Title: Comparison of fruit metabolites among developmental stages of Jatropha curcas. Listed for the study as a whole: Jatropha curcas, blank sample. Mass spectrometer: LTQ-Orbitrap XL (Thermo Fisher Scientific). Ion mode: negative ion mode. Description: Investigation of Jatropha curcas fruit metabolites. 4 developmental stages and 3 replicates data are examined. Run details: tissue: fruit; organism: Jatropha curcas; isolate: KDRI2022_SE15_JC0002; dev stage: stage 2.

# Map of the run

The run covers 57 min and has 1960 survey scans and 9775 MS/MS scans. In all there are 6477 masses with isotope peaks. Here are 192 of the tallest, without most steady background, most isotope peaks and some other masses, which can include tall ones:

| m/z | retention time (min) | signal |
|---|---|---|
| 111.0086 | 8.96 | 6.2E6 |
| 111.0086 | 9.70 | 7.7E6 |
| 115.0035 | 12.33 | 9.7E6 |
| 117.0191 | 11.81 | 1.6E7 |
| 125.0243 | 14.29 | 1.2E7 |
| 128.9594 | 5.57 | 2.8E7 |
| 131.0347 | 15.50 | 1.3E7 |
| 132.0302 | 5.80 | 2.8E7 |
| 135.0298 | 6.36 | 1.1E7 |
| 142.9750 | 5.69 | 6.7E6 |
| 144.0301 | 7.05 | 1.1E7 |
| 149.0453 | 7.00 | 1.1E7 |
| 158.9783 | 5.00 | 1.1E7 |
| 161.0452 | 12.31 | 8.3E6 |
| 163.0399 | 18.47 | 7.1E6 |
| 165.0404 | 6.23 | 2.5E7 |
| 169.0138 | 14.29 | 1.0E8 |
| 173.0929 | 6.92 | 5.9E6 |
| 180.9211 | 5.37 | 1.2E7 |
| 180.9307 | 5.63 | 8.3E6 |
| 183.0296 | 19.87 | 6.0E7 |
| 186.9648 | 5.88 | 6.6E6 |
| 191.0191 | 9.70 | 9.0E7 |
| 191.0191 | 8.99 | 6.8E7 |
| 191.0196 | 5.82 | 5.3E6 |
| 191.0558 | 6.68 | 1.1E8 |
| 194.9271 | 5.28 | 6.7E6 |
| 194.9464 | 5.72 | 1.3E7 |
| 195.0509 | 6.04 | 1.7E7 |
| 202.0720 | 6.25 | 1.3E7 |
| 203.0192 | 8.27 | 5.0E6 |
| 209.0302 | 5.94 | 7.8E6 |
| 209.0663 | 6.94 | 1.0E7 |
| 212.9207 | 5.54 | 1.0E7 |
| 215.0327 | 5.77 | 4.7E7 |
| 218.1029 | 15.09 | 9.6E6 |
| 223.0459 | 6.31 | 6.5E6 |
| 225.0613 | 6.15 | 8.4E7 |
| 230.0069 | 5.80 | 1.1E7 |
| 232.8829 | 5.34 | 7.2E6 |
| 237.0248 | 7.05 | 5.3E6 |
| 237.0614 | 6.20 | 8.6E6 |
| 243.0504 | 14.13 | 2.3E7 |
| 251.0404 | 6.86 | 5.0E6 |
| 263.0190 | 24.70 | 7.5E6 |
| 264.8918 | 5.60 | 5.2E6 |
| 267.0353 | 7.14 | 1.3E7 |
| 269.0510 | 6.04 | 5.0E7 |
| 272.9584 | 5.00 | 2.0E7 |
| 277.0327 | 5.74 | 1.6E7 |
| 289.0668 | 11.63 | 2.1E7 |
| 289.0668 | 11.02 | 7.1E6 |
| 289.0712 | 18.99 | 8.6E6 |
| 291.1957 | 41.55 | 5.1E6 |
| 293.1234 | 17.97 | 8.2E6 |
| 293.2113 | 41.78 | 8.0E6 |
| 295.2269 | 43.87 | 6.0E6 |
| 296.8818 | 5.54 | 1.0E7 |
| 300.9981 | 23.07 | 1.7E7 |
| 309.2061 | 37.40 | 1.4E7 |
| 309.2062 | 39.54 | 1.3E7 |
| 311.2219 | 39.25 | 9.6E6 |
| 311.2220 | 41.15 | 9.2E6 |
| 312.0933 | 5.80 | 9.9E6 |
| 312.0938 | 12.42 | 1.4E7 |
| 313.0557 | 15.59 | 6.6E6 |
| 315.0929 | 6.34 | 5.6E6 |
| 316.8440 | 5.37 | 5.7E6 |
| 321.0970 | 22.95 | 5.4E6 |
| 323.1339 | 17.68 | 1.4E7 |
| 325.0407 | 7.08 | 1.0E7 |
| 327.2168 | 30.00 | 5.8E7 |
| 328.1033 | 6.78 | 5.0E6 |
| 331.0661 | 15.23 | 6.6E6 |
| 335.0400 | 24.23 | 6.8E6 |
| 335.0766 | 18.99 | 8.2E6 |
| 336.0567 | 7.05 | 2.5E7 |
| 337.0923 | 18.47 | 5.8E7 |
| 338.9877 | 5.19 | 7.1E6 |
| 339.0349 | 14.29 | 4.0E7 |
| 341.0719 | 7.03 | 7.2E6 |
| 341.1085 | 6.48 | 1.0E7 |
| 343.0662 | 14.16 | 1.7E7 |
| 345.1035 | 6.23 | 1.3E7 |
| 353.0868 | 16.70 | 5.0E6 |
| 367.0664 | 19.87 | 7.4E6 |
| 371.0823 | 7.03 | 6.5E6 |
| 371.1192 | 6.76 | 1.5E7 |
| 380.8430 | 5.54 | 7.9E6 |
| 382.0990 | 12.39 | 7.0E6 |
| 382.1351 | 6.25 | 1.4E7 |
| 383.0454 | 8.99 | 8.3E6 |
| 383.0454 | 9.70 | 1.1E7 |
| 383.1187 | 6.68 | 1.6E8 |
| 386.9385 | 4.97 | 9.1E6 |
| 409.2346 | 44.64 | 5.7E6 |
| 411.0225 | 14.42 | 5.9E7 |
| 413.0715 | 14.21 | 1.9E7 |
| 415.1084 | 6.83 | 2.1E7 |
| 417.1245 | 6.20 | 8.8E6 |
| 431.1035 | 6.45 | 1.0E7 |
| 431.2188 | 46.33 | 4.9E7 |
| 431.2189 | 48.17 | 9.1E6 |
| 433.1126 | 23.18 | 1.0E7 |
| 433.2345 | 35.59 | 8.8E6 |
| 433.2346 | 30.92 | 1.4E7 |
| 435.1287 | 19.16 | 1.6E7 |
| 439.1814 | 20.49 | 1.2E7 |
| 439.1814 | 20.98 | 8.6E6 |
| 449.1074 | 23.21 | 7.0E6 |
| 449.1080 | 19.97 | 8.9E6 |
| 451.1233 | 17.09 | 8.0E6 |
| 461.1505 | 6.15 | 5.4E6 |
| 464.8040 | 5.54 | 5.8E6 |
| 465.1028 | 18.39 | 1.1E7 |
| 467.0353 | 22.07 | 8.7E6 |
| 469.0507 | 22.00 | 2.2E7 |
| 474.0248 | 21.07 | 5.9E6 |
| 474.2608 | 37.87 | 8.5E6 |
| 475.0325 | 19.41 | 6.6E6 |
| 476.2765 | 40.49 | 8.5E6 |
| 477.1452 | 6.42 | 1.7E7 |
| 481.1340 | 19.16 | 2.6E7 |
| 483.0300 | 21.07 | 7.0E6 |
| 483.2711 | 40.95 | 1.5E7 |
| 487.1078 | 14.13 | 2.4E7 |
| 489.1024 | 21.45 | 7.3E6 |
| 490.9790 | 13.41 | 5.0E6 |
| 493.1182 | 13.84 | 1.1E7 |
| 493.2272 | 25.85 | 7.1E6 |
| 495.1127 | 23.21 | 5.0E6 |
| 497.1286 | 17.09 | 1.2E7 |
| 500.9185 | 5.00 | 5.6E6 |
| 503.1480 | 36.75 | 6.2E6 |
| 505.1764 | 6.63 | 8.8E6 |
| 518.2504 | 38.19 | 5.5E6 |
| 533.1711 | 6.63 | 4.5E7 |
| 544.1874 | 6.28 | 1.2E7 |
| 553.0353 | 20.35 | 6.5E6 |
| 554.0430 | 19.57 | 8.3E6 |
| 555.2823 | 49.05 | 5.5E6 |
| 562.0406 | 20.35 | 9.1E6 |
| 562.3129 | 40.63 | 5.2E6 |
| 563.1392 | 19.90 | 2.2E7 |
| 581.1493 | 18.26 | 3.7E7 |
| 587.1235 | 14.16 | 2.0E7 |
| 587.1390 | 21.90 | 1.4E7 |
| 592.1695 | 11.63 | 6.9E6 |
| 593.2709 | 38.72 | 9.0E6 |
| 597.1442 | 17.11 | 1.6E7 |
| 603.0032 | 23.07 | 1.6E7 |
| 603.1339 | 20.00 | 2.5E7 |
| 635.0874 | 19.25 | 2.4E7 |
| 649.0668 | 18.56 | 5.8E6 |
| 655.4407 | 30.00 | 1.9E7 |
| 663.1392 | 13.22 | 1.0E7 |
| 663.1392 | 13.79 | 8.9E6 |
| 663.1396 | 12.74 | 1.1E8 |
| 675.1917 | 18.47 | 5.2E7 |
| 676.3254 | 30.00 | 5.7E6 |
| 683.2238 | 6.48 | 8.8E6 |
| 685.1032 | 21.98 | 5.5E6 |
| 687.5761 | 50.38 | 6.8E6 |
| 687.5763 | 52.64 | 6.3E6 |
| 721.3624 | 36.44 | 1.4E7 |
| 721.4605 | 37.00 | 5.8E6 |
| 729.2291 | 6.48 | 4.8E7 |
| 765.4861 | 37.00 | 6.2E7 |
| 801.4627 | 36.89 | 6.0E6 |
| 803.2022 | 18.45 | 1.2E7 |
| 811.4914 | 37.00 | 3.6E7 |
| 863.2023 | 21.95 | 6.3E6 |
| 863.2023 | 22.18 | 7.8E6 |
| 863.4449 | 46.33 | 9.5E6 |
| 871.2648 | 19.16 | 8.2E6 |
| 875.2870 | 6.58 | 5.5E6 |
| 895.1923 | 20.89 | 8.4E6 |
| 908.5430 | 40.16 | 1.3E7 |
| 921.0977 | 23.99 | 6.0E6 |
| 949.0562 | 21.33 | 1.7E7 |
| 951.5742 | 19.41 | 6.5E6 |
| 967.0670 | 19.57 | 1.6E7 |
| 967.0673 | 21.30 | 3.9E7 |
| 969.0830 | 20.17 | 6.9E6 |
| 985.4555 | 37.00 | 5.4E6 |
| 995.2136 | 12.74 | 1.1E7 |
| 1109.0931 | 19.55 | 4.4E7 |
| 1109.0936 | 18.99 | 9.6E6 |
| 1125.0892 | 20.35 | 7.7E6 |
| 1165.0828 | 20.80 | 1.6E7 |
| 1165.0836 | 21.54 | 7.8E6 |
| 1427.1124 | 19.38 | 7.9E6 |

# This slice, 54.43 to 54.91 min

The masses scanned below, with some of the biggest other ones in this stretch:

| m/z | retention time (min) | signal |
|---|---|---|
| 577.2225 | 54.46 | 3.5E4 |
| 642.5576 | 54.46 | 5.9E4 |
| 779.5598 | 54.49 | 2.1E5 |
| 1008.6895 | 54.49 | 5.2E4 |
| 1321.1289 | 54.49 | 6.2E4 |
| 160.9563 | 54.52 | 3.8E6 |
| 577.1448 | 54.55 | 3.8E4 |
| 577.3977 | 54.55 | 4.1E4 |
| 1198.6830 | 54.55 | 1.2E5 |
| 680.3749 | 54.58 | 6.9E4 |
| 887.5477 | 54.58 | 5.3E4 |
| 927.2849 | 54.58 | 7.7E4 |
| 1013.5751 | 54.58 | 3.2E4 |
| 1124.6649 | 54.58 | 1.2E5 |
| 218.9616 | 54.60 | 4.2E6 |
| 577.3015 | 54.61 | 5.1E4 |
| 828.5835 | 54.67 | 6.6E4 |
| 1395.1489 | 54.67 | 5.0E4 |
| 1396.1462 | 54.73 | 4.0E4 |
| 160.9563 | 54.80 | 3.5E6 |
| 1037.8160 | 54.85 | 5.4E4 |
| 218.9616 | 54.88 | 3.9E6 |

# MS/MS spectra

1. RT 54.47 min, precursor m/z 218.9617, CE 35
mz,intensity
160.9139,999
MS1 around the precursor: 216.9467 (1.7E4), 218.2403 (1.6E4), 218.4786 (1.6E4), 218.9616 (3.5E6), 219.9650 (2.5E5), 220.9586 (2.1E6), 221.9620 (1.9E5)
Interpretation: Best ion formula, uncertain: C8H5Cl2O3-. This scan alone may not settle the call. Much of the strong signal is not assigned to this ion.

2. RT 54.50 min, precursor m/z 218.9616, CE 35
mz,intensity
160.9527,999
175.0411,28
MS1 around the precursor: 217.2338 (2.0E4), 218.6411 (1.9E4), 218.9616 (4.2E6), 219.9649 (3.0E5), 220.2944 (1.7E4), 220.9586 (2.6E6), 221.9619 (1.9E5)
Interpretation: [M-H]- of C8H6Cl2O3; best candidate, uncertain: 2,4-Dichlorophenoxyacetic acid, O=C(O)COc1ccc(Cl)cc1Cl. Much of the strong signal is not assigned to this ion.

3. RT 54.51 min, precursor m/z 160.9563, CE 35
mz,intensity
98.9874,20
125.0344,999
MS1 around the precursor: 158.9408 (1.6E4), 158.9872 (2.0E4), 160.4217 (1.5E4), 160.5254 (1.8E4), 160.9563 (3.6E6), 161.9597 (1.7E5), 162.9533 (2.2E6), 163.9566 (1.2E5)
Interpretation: Best ion formula, uncertain: C6H3Cl2O-. Possibly formed in the source. Much of the strong signal is not assigned to this ion.

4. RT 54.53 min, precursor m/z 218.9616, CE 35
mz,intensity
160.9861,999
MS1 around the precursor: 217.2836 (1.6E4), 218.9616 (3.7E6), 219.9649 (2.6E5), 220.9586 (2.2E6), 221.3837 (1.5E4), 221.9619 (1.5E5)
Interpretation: Best ion formula, uncertain: C8H5Cl2O3-. Much of the strong signal is not assigned to this ion.

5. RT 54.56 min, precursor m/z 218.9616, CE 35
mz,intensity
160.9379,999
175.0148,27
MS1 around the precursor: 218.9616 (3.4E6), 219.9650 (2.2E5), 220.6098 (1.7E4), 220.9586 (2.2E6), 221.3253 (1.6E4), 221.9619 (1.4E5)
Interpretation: Best ion formula, uncertain: C8H5Cl2O3-. Much of the strong signal is not assigned to this ion.

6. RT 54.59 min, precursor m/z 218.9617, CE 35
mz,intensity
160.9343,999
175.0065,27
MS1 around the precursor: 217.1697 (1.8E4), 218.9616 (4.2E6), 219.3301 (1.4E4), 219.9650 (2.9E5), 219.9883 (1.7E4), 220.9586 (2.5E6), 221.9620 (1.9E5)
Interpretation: Composition C8H5Cl2O3-; not identified further. This scan alone may not settle the call. Much of the strong signal is not assigned to this ion.

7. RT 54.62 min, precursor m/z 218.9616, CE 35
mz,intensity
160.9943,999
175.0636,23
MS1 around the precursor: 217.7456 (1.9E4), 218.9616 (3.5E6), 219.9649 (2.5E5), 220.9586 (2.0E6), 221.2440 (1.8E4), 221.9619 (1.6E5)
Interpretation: Best ion formula, uncertain: C8H5Cl2O3-. This scan alone may not settle the call. Much of the strong signal is not assigned to this ion.

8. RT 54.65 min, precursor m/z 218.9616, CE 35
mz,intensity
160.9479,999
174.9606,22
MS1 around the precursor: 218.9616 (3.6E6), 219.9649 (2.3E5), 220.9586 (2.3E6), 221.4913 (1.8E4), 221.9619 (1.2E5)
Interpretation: Best ion formula, uncertain: C8H5Cl2O3-. Much of the strong signal is not assigned to this ion.

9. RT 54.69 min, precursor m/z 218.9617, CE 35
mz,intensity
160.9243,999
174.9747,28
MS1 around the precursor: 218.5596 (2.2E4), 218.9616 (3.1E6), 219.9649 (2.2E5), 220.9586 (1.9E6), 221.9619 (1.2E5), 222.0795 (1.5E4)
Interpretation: Composition C8H5Cl2O3-; not identified further. This scan alone may not settle the call. Much of the strong signal is not assigned to this ion.

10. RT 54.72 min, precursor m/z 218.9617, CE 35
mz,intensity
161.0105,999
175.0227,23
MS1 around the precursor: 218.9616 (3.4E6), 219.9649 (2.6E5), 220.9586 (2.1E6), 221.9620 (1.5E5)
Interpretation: Best ion formula, uncertain: C8H5Cl2O3-. This scan alone may not settle the call. Much of the strong signal is not assigned to this ion.

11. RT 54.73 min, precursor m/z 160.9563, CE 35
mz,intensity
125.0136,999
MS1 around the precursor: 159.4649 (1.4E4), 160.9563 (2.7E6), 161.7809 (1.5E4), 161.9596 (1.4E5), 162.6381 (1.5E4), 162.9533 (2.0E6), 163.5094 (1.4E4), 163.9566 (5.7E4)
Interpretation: Best ion formula, uncertain: C6H3Cl2O-. Possibly formed in the source. Much of the strong signal is not assigned to this ion.

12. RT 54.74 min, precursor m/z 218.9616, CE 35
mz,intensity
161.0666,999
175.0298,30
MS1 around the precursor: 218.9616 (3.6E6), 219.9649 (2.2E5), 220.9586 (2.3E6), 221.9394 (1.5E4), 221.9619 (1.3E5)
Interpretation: Best ion formula, uncertain: C8H5Cl2O3-. This scan alone may not settle the call. Much of the strong signal is not assigned to this ion.

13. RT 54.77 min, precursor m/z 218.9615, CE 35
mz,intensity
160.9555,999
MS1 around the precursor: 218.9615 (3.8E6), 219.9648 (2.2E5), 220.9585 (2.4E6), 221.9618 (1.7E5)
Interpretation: [M-H]- of C8H6Cl2O3; best candidate, uncertain: 2,4-Dichlorophenoxyacetic acid, O=C(O)COc1ccc(Cl)cc1Cl. (p = 0.56).
Possible structures for C8H6Cl2O3 [M-H]- (probability):
- 2,4-Dichlorophenoxyacetic acid, O=C(O)COc1ccc(Cl)cc1Cl: 0.56
- other: 0.44
Peak formulas, by exact mass:
- 160.9555 = C6H3Cl2O-

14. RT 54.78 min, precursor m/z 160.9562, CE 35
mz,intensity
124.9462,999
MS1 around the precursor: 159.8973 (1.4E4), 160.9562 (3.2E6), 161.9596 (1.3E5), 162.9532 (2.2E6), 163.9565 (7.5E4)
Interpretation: Best ion formula, uncertain: C6H3Cl2O-. Possibly formed in the source. Much of the strong signal is not assigned to this ion.

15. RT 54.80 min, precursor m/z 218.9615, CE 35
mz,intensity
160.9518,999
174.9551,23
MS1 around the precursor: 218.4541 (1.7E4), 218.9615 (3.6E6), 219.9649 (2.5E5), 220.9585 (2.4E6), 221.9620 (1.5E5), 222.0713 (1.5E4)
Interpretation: [M-H]- of C8H6Cl2O3; best candidate, uncertain: 2,4-Dichlorophenoxyacetic acid, O=C(O)COc1ccc(Cl)cc1Cl. Much of the strong signal is not assigned to this ion.

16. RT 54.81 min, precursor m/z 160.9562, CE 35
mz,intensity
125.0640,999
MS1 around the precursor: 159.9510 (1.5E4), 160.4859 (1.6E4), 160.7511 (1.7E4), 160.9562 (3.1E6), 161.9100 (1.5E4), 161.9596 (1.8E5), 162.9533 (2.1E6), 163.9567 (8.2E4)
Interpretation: Best ion formula, uncertain: C6H3Cl2O-. Possibly formed in the source. Much of the strong signal is not assigned to this ion.

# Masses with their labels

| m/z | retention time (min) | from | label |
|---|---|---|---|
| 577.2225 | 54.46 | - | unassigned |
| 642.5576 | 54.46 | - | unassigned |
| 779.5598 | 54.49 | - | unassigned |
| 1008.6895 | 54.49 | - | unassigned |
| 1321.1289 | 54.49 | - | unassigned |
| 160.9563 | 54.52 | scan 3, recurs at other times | tentatively C6H3Cl2O- (the spectrum may be mixed) (perhaps background, or a peak's tail) |
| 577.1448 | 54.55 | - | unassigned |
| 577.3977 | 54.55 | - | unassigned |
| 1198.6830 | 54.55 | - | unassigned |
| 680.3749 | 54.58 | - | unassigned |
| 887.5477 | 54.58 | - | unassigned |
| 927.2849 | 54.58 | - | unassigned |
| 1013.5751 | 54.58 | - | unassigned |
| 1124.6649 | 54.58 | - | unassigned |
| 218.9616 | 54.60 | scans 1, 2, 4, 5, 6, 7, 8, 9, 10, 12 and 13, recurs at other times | tentatively 2,4-Dichlorophenoxyacetic acid, C8H6Cl2O3 [M-H]- (the spectrum may be mixed) (perhaps background, or a peak's tail) |
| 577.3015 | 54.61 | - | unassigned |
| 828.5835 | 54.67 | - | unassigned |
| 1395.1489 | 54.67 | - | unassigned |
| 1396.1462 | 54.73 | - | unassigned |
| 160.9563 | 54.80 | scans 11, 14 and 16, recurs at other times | tentatively C6H3Cl2O- (the spectrum may be mixed) (perhaps background, or a peak's tail) |
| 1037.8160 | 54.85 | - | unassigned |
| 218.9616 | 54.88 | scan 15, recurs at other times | tentatively 2,4-Dichlorophenoxyacetic acid, C8H6Cl2O3 [M-H]- (the spectrum may be mixed) (perhaps background, or a peak's tail) |